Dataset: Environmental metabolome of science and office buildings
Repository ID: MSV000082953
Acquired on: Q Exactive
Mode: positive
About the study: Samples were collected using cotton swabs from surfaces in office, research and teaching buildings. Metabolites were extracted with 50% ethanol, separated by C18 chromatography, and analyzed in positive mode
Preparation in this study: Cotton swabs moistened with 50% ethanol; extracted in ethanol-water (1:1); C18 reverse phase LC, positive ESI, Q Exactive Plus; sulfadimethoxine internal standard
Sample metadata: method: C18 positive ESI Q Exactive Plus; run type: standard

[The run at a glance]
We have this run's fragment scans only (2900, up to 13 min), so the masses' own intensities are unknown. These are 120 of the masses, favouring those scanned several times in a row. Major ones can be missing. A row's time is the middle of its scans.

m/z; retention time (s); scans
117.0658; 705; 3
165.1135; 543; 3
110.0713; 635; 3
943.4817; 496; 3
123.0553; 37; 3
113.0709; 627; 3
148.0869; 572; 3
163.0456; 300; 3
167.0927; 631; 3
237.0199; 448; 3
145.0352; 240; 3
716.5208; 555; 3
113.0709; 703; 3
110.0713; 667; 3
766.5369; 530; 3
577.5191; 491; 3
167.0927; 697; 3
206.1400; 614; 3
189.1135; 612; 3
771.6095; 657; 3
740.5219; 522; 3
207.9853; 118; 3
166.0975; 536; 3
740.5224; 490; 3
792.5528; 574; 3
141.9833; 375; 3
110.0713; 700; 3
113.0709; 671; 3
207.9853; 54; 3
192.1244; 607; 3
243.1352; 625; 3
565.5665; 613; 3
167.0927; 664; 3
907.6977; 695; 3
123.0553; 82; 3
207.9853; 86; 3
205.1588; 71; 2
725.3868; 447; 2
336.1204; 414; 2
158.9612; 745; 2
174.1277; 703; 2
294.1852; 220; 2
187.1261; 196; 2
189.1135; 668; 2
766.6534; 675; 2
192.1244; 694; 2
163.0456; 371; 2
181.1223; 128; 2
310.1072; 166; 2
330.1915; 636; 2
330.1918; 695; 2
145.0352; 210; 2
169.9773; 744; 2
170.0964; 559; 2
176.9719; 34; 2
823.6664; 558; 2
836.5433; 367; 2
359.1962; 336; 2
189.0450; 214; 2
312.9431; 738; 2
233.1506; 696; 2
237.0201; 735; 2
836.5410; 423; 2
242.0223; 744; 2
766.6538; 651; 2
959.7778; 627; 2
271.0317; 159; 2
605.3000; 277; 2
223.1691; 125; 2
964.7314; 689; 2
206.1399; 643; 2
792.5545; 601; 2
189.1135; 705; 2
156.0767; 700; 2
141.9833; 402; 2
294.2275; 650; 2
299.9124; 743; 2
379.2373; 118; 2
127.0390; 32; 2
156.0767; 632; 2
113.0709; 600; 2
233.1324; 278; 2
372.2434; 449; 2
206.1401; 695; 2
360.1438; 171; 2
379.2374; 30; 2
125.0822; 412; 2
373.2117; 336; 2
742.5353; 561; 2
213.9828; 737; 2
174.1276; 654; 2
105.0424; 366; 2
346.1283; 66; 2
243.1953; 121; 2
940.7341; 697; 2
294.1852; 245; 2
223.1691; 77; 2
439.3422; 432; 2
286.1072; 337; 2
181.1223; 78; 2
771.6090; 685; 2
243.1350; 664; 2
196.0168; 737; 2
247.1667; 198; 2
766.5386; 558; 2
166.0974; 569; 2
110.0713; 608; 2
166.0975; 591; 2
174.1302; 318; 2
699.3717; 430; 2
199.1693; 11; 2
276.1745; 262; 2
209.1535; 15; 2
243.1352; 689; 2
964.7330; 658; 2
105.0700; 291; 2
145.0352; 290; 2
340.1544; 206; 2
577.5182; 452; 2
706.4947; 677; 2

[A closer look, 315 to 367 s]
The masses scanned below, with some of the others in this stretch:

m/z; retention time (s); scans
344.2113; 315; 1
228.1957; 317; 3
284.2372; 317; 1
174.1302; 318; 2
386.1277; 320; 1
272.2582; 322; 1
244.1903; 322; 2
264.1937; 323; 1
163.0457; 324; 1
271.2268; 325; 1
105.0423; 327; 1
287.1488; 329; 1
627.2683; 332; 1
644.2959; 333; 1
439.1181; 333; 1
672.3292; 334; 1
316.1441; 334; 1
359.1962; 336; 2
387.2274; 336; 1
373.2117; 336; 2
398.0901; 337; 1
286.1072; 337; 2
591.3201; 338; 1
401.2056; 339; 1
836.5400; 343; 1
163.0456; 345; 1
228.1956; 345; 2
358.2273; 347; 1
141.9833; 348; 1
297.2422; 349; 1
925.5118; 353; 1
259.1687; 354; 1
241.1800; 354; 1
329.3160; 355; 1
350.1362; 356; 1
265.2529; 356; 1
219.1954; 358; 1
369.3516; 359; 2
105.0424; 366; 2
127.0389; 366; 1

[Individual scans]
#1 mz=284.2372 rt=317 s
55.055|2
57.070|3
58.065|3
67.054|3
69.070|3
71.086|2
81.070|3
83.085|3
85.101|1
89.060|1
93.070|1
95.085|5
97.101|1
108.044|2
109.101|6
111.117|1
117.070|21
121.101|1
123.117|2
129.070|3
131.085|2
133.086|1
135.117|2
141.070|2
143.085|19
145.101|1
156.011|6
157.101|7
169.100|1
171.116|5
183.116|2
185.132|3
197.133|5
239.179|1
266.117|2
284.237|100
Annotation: Likely formula C20H29N ([M+H]+, ion C20H30N+).
Structure candidates for C20H29N [M+H]+, most likely first:
0.28 CN(C)CCC=C1c2ccccc2CCC2CCCCC12
0.72 other
Fragment ions:
284.237 C20H30N+ precursor
239.179 C18H23+ (loss of C2H7N)
197.133 C15H17+ (loss of C5H13N)
185.132 C14H17+ (loss of C6H13N)
183.116 C14H15+
171.116 C13H15+
169.100 C13H13+
157.101 C12H13+
145.101 C11H13+
143.085 C11H11+
141.070 C11H9+
135.117 C10H15+
131.085 C10H11+
129.070 C10H9+
123.117 C9H15+
121.101 C9H13+
117.070 C9H9+
111.117 C8H15+
109.101 C8H13+
97.101 C7H13+
95.085 C7H11+
93.070 C7H9+
85.101 C6H13+
83.085 C6H11+
81.070 C6H9+
71.086 C5H11+
69.070 C5H9+
67.054 C5H7+
58.065 C3H8N+
57.070 C4H9+
55.055 C4H7+

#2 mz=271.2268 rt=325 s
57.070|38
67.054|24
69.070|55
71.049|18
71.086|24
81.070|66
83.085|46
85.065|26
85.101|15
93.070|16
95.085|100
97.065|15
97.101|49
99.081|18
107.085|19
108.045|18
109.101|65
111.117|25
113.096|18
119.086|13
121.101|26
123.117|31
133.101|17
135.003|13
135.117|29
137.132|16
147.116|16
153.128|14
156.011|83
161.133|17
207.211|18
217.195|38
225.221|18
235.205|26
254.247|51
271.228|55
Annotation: The ion is C16H31O3+.
Fragment ions:
271.228 C16H31O3+ precursor
235.205 C16H27O+ (loss of 2 H2O)
225.221 C15H29O+ (loss of CH2O2)
217.195 C16H25+ (loss of 3 H2O)
207.211 C15H27+ (loss of CH2O2 + H2O)
153.128 C10H17O+
147.116 C11H15+
137.132 C10H17+
135.117 C10H15+
133.101 C10H13+
123.117 C9H15+
121.101 C9H13+
119.086 C9H11+
113.096 C7H13O+
111.117 C8H15+
109.101 C8H13+
107.085 C8H11+
99.081 C6H11O+
97.101 C7H13+
97.065 C6H9O+
95.085 C7H11+
93.070 C7H9+
85.101 C6H13+
85.065 C5H9O+
83.085 C6H11+
81.070 C6H9+
71.086 C5H11+
71.049 C4H7O+
69.070 C5H9+
67.054 C5H7+
57.070 C4H9+

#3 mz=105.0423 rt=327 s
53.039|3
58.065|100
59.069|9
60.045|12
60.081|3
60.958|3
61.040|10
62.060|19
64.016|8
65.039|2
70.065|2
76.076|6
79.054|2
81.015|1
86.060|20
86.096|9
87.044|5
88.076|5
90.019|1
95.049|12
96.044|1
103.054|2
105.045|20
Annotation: Low-mass fragments fit 60.045 C2H6NO+. Formula: undetermined. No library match.

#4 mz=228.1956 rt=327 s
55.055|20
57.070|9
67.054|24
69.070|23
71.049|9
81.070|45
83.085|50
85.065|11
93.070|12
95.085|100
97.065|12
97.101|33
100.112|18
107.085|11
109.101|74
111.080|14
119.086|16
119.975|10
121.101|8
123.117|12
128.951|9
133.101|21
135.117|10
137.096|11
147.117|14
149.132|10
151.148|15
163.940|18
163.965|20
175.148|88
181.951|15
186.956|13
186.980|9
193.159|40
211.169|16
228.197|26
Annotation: The ion is C13H26NO2+. Class: Fatty Acyls.
Fragment ions:
228.197 C13H26NO2+ precursor
211.169 C13H23O2+ (loss of NH3)
193.159 C13H21O+ (loss of H2O + NH3)
175.148 C13H19+ (loss of 2 H2O + NH3)
151.148 C11H19+ (loss of C2H7NO2)
149.132 C11H17+
147.117 C11H15+
135.117 C10H15+
133.101 C10H13+
123.117 C9H15+
121.101 C9H13+
119.086 C9H11+
111.080 C7H11O+
109.101 C8H13+
107.085 C8H11+
100.112 C6H14N+
97.101 C7H13+
97.065 C6H9O+
95.085 C7H11+
93.070 C7H9+
85.065 C5H9O+
83.085 C6H11+
81.070 C6H9+
71.049 C4H7O+
69.070 C5H9+
67.054 C5H7+
57.070 C4H9+
55.055 C4H7+

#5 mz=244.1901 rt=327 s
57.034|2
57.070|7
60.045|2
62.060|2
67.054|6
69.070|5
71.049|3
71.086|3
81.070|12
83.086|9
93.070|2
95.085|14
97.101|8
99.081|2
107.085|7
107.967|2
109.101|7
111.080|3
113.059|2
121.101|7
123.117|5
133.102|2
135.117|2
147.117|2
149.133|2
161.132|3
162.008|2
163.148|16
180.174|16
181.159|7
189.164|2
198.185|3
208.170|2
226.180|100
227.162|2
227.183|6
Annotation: Likely formula C13H25NO3 ([M+H]+, ion C13H26NO3+). Class: Fatty Acyls.
Structure candidates for C13H25NO3 [M+H]+, most likely first:
0.21 13-amino-13-oxotridecanoic acid, NC(=O)CCCCCCCCCCCC(=O)O (in silico)
0.79 other
Fragment ions:
226.180 C13H24NO2+ (loss of H2O)
181.159 C12H21O+ (loss of CH5NO2)
180.174 C12H22N+ (loss of CH2O2 + H2O)
163.148 C12H19+
123.117 C9H15+
121.101 C9H13+
109.101 C8H13+
107.085 C8H11+
97.101 C7H13+
95.085 C7H11+
83.086 C6H11+
81.070 C6H9+
69.070 C5H9+
67.054 C5H7+
57.070 C4H9+

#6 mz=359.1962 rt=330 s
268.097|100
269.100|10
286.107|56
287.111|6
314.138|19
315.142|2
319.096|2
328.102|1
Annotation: Best ion formula, uncertain: C20H27N2O4+. Much of the strong signal is not assigned to this ion.

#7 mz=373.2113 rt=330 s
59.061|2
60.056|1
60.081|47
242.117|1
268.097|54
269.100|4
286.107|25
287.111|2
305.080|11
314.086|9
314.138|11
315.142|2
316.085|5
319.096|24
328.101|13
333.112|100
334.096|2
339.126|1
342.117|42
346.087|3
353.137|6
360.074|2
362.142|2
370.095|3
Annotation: Precursor loses C3H9N to 314.138. Low-mass fragments fit 60.081 C3H10N+. Formula: undetermined. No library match.

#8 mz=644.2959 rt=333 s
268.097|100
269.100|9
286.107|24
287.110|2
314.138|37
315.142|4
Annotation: Tentative formulas, best first: C32H48NNaO9P+, score 0.24. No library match.

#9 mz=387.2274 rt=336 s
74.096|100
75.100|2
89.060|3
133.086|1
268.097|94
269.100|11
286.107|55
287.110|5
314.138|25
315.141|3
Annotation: Likely formula C22H30N2O4 ([M+H]+, ion C22H31N2O4+).
Fragment ions:
314.138 C18H20NO4+ (loss of C4H11N)
286.107 C16H16NO4+
74.096 C4H12N+

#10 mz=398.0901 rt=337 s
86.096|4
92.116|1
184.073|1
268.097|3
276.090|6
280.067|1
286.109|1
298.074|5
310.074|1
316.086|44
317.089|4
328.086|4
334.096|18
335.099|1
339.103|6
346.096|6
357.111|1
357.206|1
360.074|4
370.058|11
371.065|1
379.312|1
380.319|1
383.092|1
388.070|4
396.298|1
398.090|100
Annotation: Precursor loses C2H4 to 370.058. Tentative formulas, best first: C17H20NO8S+, score 0.65; C20H17ClN3O4+, score 0.18. Under C17H20NO8S+: assigned ions: 370.058 C15H16NO8S+, 360.074 C14H18NO8S+, 316.086 C13H18NO6S+, 298.074 C13H16NO5S+, 268.097 C16H14NO3+, 86.096 C5H12N+. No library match.

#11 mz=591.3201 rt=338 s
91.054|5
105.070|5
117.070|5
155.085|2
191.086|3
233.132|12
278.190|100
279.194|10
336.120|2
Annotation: Best ion formula, uncertain: C38H43N2O4+. This scan alone may not settle the call.
Fragment ions:
278.190 C20H24N+
233.132 C18H17+
117.070 C9H9+
105.070 C8H9+
91.054 C7H7+

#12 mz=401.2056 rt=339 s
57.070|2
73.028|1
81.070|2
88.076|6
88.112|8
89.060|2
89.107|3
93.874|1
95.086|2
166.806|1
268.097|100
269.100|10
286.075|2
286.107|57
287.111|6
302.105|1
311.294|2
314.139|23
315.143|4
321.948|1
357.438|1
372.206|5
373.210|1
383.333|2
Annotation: Low-mass fragments fit 88.112 C5H14N+, 88.076 C4H10NO+. Formula: undetermined. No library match.

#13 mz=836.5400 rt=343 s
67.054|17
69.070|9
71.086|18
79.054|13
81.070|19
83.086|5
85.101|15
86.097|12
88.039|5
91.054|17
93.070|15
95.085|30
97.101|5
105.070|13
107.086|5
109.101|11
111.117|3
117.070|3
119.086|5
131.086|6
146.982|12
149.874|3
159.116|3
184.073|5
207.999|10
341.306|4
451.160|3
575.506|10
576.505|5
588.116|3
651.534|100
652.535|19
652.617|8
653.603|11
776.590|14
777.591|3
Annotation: Low-mass fragments fit 131.086 C10H11+, 119.086 C9H11+, 109.101 C8H13+, 105.070 C8H9+, 95.085 C7H11+, 93.070 C7H9+, 91.054 C7H7+, 86.097 C5H12N+, 85.101 C6H13+, 83.086 C6H11+, 81.070 C6H9+, 79.054 C6H7+, 71.086 C5H11+, 69.070 C5H9+, 67.054 C5H7+. Commonly read as 91.054 (benzyl or tropylium), though other structures fit. Formula: undetermined. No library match.

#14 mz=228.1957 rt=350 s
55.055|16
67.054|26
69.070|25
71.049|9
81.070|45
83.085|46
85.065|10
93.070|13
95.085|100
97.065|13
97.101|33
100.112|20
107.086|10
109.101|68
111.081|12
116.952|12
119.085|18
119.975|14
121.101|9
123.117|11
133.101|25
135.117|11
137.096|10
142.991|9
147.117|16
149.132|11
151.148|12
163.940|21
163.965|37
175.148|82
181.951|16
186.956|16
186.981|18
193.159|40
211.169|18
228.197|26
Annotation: The ion is C13H26NO2+.
Fragment ions:
228.197 C13H26NO2+ precursor
211.169 C13H23O2+ (loss of NH3)
193.159 C13H21O+ (loss of H2O + NH3)
175.148 C13H19+ (loss of 2 H2O + NH3)
151.148 C11H19+ (loss of C2H7NO2)
149.132 C11H17+
147.117 C11H15+
135.117 C10H15+
133.101 C10H13+
123.117 C9H15+
121.101 C9H13+
119.085 C9H11+
111.081 C7H11O+
109.101 C8H13+
107.086 C8H11+
100.112 C6H14N+
97.101 C7H13+
97.065 C6H9O+
95.085 C7H11+
93.070 C7H9+
85.065 C5H9O+
83.085 C6H11+
81.070 C6H9+
71.049 C4H7O+
69.070 C5H9+
67.054 C5H7+
55.055 C4H7+

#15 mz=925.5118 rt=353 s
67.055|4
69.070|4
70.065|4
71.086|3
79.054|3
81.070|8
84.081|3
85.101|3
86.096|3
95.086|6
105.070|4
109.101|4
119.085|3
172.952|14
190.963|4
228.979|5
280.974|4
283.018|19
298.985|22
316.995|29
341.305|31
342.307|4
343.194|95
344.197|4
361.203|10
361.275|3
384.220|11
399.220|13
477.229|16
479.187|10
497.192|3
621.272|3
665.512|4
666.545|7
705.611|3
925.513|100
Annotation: Low-mass fragments fit 95.086 C7H11+, 81.070 C6H9+. Formula: undetermined. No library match.

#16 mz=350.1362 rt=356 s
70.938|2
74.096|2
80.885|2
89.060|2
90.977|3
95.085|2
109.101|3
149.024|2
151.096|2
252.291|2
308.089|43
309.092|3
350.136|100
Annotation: Best ion formula, uncertain: C19H21NNaO4+.
Fragment ions:
350.136 C19H21NNaO4+ precursor
308.089 C16H15NNaO4+ (loss of C3H6)
151.096 C6H15O4+
149.024 C8H5O3+
109.101 C8H13+
95.085 C7H11+
74.096 C4H12N+

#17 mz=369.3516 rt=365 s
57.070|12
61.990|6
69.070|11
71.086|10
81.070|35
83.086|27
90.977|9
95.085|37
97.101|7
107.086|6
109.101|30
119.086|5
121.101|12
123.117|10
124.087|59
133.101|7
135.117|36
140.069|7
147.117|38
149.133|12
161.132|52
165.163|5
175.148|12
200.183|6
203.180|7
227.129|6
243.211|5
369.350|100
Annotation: The ion is C27H45+. Class: Steroids and steroid derivatives.
Structure candidates, most likely first:
0.18 Cholestan-3-One, CC(C)CCCC(C)C1CCC2C3CCC4CC(=O)CCC4(C)C3CCC12C as [M+H-H2O]+
0.07 5-beta-cholestan-3-beta,6-beta-diol, CC(C)CCCC(C)C1CCC2C3CC(O)C4CC(O)CCC4(C)C3CCC12C as [M+H-2H2O]+
0.06 5beta-cholestane-3alpha,7alpha-diol, CC(C)CCCC(C)C1CCC2C3C(O)CC4CC(O)CCC4(C)C3CCC12C as [M+H-2H2O]+
0.06 5alpha-Hydroxycholesterol, CC(C)CCCC(C)C1CCC2C3CCC4(O)CC(O)CCC4(C)C3CCC12C as [M+H-2H2O]+
0.05 CC(C)CCCC(C)C1CCC2C3CCC4CC(O)CC(O)C4(C)C3CCC12C as [M+H-2H2O]+
0.58 other
Fragment ions:
369.350 C27H45+ precursor
243.211 C18H27+
203.180 C15H23+
175.148 C13H19+
165.163 C12H21+
161.132 C12H17+
149.133 C11H17+
147.117 C11H15+
135.117 C10H15+
133.101 C10H13+
123.117 C9H15+
121.101 C9H13+
119.086 C9H11+
109.101 C8H13+
107.086 C8H11+
97.101 C7H13+
95.085 C7H11+
83.086 C6H11+
81.070 C6H9+
71.086 C5H11+
69.070 C5H9+
57.070 C4H9+

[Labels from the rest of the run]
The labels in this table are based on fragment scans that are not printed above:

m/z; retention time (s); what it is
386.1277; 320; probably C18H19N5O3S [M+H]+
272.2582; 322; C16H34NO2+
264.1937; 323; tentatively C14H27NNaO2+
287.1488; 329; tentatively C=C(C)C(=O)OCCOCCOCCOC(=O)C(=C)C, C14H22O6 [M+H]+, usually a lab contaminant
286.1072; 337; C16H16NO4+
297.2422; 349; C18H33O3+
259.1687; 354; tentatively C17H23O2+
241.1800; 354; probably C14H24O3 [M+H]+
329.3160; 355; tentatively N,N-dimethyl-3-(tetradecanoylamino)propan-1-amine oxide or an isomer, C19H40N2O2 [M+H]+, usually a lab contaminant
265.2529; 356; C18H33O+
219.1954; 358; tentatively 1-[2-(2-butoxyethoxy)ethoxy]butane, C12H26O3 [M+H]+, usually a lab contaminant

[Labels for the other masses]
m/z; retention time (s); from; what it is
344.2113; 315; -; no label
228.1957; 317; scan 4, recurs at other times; C13H26NO2+ (perhaps background, or a peak's tail)
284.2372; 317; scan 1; probably C20H29N [M+H]+
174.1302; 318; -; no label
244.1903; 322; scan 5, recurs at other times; probably C13H25NO3 [M+H]+ (perhaps background, or a peak's tail)
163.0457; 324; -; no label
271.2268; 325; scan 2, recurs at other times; C16H31O3+ (perhaps background, or a peak's tail)
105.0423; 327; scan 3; no label
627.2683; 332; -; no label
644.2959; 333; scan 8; no label
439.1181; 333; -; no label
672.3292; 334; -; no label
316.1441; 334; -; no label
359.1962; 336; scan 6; tentatively C20H27N2O4+ (the spectrum may be mixed)
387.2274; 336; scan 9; probably C22H30N2O4 [M+H]+
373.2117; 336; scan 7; no label
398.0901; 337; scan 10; no label
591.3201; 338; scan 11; tentatively C38H43N2O4+
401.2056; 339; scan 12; no label
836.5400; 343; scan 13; no label
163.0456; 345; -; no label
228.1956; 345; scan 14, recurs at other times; C13H26NO2+ (perhaps background, or a peak's tail)
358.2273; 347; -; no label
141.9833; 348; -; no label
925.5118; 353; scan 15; no label
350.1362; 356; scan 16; tentatively C19H21NNaO4+
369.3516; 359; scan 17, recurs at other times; C27H45+ (perhaps background, or a peak's tail)
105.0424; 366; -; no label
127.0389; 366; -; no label